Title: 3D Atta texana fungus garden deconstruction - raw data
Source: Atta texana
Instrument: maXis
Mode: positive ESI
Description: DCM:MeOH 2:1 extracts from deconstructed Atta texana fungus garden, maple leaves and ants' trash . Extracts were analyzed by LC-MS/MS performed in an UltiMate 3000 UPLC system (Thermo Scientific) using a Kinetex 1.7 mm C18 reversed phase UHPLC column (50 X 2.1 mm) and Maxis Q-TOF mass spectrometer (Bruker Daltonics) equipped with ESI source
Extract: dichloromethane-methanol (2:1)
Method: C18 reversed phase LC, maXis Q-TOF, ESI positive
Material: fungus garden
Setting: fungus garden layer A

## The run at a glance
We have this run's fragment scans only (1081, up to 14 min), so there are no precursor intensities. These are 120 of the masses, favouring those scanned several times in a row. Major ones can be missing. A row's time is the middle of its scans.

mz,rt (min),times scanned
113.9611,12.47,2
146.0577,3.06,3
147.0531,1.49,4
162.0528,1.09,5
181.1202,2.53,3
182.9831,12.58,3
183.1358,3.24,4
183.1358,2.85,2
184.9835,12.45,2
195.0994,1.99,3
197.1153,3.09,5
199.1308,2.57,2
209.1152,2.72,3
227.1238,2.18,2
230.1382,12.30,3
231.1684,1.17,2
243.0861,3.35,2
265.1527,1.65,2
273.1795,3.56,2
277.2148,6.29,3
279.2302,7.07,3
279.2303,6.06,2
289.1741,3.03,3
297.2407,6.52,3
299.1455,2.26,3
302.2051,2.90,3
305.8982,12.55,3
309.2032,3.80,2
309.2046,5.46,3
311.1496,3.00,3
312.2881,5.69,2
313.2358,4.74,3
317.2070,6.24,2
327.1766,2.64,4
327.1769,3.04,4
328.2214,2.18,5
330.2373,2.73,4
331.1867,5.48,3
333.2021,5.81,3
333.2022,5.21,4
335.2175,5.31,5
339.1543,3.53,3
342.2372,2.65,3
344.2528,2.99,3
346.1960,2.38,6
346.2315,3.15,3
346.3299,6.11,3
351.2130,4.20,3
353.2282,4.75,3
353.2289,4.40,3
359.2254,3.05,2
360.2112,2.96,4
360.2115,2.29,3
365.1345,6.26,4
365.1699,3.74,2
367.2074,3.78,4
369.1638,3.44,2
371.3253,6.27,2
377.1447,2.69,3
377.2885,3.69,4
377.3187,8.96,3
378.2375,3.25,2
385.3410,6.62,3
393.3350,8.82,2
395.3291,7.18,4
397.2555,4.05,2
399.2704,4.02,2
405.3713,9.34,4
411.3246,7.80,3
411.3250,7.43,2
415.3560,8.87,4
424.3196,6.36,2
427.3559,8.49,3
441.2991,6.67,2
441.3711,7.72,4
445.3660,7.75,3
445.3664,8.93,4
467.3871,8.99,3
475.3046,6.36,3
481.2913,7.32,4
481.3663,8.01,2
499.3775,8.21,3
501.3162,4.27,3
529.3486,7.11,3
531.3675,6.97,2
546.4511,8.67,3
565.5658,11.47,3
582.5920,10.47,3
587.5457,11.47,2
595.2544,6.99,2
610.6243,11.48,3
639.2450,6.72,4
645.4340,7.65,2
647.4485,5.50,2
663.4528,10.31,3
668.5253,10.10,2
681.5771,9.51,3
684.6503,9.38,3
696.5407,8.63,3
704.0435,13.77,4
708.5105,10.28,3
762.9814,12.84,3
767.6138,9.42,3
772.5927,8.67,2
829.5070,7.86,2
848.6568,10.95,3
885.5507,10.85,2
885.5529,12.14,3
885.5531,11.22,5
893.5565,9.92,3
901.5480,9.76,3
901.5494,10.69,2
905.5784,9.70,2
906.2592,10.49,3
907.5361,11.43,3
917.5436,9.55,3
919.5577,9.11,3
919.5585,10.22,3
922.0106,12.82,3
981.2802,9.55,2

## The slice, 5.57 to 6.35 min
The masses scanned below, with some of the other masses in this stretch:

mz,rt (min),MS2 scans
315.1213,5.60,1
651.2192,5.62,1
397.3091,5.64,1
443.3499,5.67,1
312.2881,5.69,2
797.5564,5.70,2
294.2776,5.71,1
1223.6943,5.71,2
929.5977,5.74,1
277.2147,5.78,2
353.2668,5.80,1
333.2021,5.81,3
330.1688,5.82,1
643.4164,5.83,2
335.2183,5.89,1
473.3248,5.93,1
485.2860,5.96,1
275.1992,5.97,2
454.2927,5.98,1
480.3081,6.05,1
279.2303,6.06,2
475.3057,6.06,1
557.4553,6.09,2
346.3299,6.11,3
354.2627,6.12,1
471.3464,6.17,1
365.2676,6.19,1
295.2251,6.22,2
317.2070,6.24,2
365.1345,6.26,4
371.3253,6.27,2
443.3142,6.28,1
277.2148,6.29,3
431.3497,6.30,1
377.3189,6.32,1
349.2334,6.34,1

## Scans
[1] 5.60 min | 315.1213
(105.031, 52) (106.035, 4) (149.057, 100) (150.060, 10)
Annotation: Best ion formula, uncertain: C18H19O5+. This scan alone may not settle the call. Some main peaks are unassigned, so the spectrum may be mixed.

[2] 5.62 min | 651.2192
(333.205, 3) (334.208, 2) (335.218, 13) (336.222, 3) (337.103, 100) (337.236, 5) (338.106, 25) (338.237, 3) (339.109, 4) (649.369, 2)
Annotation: Composition C36H36NaO10+; not identified further. Confidence 0.98.
Assigned peaks:
  337.103 = C18H18NaO5+

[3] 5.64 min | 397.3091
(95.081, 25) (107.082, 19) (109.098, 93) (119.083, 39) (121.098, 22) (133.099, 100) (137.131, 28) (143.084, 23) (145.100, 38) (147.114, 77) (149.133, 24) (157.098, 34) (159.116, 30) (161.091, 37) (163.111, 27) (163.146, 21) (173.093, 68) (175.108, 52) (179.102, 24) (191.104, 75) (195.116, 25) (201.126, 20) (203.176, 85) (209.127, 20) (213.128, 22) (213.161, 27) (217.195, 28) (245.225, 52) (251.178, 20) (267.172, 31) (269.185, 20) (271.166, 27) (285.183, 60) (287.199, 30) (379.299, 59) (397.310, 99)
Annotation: Best ion formula, uncertain: C27H41O2+. This scan alone may not settle the call. Some main peaks are unassigned, so the spectrum may be mixed.

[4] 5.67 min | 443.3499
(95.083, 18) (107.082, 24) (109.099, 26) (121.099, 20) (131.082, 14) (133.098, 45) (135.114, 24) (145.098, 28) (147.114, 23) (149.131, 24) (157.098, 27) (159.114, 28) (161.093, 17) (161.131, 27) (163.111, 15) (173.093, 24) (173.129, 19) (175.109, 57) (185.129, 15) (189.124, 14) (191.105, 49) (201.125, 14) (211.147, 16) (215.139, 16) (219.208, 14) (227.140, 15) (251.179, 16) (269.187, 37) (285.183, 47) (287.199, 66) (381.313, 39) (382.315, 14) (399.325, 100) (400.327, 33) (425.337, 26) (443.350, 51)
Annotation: Formula candidates: C27H48NaO3+ 0.08. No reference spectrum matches.

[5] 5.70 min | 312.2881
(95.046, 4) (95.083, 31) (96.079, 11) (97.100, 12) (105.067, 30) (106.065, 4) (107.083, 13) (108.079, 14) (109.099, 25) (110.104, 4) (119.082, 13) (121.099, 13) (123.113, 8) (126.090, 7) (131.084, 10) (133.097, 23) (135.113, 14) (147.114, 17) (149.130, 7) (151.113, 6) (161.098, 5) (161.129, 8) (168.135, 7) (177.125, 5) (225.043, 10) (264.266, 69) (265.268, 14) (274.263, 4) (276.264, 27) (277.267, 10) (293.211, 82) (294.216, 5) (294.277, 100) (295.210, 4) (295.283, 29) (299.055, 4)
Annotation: Composition C19H38NO2+; not identified further. Some main peaks are unassigned, so the spectrum may be mixed.

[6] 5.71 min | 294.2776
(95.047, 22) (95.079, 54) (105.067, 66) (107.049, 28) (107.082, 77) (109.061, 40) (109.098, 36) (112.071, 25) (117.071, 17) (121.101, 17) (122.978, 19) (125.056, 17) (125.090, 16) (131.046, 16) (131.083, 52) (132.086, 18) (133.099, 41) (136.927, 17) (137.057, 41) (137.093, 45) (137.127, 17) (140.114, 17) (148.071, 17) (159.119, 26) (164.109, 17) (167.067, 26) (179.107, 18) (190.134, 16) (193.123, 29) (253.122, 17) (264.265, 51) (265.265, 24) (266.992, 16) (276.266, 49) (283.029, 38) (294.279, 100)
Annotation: Best ion formula, uncertain: C19H36NO+. This scan alone may not settle the call.

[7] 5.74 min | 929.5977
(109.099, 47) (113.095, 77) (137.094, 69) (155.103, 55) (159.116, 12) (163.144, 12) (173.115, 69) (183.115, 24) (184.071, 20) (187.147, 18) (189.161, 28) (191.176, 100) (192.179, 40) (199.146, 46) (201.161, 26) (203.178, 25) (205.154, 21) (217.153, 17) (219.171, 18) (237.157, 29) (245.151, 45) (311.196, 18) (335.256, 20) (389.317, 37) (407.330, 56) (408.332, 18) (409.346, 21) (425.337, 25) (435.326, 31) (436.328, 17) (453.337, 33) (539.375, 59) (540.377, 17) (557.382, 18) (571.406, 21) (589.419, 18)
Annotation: Small ions: 163.144 C7H19N2O2+. Formula: undetermined. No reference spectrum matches.

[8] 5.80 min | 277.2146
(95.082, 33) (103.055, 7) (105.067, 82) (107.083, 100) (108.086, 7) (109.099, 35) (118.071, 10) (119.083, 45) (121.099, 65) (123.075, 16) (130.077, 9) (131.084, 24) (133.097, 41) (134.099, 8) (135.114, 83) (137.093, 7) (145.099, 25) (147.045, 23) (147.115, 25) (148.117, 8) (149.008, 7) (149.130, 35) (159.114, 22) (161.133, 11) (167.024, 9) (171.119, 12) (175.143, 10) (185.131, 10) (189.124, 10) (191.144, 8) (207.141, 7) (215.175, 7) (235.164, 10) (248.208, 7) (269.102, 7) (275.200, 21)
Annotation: Best ion formula, uncertain: C18H29O2+. This scan alone may not settle the call. Some main peaks are unassigned, so the spectrum may be mixed.

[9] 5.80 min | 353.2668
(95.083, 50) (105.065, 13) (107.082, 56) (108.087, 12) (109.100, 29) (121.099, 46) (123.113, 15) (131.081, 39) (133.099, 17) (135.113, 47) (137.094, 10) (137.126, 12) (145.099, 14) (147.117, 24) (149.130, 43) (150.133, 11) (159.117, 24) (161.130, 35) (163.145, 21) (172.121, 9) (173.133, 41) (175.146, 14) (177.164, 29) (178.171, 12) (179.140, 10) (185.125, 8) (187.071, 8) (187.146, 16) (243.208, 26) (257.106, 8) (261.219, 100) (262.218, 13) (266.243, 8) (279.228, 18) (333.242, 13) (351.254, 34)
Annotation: Composition C21H37O4+; not identified further. This scan alone may not settle the call. Some main peaks are unassigned, so the spectrum may be mixed.

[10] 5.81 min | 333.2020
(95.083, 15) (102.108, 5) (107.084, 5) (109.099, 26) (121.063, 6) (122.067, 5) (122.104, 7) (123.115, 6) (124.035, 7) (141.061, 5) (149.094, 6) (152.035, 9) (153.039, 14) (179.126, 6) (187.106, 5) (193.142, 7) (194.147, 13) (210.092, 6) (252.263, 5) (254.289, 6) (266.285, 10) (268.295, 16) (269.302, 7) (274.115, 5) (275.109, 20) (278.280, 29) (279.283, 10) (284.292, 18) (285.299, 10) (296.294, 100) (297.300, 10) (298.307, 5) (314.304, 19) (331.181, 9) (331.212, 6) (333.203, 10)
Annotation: Best ion formula, uncertain: C18H30NaO4+. Another ion of the same compound would help confirm this. Some main peaks are unassigned, so the spectrum may be mixed.

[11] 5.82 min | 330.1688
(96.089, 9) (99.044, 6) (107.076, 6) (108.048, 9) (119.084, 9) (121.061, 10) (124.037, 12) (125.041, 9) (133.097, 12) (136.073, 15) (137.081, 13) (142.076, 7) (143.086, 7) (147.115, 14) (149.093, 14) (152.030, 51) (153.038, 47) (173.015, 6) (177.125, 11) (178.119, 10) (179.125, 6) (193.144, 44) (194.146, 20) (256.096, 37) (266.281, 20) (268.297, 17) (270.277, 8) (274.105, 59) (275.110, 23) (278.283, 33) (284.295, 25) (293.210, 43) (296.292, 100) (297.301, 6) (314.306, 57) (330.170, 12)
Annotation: Small ions: 143.086 C11H11+, 99.044 C5H7O2+. Formula: undetermined. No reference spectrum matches.

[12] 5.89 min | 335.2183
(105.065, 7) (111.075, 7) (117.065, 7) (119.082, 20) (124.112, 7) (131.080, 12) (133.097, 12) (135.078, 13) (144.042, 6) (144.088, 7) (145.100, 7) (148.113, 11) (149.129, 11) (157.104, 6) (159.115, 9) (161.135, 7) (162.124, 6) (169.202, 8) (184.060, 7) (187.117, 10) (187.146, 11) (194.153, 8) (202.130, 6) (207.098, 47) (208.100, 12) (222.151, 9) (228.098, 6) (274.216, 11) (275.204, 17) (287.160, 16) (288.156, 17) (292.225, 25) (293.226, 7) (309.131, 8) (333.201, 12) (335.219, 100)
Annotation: C18H32NaO4+; most likely C18H32O4 as [M+Na]+. No structure assigned.

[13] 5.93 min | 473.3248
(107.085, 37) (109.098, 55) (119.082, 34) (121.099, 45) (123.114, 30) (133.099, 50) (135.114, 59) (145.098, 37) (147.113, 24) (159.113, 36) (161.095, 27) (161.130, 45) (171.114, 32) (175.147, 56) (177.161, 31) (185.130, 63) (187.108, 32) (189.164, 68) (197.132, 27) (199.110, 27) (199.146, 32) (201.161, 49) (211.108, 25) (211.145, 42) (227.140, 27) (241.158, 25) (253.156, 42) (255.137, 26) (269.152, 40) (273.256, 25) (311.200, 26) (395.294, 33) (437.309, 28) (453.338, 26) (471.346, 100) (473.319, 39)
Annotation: Composition C29H45O5+; not identified further. This scan alone may not settle the call. Some main peaks are unassigned, so the spectrum may be mixed.

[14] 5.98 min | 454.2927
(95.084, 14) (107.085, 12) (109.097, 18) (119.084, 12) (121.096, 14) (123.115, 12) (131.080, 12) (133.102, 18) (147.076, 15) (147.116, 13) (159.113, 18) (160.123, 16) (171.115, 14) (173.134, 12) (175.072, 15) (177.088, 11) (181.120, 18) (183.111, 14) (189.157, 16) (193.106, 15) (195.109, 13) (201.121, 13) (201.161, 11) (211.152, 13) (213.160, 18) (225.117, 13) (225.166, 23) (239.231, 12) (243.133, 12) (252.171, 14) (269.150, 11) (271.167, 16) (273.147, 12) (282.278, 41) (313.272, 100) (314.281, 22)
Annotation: Lipid: LPE 16:0 (C21H44NO7P, [M+H]+). Branching and the place of the chain on the backbone are not determined.
Assigned peaks:
  313.272 = C19H37O3+
  282.278 = C18H36NO+
  273.147 = C10H26O6P+
  271.167 = C11H28O5P+
  269.150 = C11H26O5P+
  252.171 = C11H27NO3P+
  147.116 = C11H15+
  107.085 = C8H11+
  95.084 = C7H11+

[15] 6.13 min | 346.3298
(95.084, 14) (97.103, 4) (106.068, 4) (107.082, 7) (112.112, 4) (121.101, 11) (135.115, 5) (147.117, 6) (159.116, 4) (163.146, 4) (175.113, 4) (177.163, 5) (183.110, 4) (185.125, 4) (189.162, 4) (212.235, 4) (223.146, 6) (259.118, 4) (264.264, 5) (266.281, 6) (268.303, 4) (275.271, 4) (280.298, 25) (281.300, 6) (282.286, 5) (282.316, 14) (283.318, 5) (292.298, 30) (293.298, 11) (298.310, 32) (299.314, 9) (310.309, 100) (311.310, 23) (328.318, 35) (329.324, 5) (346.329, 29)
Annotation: C20H44NO3+; most likely C20H43NO3 as [M+H]+. No structure assigned. Confidence 0.96.
Assigned peaks:
  346.329 = C20H44NO3+ precursor
  310.309 = C20H40NO+ (2 H2O lost)
  298.310 = C19H40NO+ (CH4O2 lost)
  292.298 = C20H38N+ (3 H2O lost)
  282.316 = C19H40N+ (CH2O2 + H2O lost)
  177.163 = C13H21+
  147.117 = C11H15+
  121.101 = C9H13+

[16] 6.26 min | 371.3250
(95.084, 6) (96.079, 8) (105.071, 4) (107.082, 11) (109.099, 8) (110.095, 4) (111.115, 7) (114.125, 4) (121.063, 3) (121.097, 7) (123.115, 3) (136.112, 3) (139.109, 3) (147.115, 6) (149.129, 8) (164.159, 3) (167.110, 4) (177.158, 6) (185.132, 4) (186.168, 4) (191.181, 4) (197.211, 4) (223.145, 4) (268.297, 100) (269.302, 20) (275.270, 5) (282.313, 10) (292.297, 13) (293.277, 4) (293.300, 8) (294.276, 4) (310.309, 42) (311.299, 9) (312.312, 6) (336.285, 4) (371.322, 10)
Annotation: Best ion formula, uncertain: C21H43N2O3+.

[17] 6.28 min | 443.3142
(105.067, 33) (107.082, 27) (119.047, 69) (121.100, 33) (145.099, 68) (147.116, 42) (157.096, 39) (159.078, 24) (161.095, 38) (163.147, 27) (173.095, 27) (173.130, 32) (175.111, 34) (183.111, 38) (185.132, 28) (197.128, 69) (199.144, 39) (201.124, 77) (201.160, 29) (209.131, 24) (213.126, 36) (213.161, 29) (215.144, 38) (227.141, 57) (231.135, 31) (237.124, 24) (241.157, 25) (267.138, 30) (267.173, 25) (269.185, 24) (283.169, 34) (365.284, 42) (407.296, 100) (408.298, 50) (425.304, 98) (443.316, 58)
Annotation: Best ion formula, uncertain: C28H43O4+.

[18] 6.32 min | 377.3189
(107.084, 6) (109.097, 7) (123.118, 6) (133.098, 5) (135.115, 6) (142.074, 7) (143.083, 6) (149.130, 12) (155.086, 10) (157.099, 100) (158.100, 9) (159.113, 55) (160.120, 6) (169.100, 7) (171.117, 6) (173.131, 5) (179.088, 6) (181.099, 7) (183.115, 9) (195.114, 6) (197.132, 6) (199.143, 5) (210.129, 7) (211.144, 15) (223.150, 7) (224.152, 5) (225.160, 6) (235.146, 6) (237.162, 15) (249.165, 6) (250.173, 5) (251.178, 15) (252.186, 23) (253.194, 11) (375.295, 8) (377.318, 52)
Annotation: Small ions: 171.117 C13H15+, 155.086 C12H11+. Formula: undetermined. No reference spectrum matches.

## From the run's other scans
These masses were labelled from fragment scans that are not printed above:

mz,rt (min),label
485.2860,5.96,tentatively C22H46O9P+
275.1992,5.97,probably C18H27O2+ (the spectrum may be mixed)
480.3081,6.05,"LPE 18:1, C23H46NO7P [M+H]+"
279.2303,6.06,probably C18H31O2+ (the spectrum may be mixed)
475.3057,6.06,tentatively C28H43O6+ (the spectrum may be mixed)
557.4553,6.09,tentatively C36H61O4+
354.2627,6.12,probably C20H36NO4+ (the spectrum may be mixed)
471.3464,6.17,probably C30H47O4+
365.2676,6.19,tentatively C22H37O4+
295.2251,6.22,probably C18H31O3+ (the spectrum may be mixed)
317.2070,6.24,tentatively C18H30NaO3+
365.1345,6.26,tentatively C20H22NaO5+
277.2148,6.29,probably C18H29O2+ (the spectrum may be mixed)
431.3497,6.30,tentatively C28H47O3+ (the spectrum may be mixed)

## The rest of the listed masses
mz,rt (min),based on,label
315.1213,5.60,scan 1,tentatively C18H19O5+ (the spectrum may be mixed)
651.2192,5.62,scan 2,C36H36NaO10+
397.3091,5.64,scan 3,tentatively C27H41O2+ (the spectrum may be mixed)
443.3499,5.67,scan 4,unknown
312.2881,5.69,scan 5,probably C19H38NO2+ (the spectrum may be mixed)
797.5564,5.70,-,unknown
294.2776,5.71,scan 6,tentatively C19H36NO+
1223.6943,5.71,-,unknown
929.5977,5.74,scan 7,unknown
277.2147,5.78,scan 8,tentatively C18H29O2+ (the spectrum may be mixed)
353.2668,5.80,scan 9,probably C21H37O4+ (the spectrum may be mixed)
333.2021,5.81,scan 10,tentatively C18H30NaO4+ (the spectrum may be mixed)
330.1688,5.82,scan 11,unknown
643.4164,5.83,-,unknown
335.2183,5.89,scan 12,probably C18H32O4 [M+Na]+
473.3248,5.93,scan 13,probably C29H45O5+ (the spectrum may be mixed)
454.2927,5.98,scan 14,"LPE 16:0, C21H44NO7P [M+H]+"
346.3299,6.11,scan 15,probably C20H43NO3 [M+H]+
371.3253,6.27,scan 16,tentatively C21H43N2O3+
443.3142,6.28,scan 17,tentatively C28H43O4+
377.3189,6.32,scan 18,unknown
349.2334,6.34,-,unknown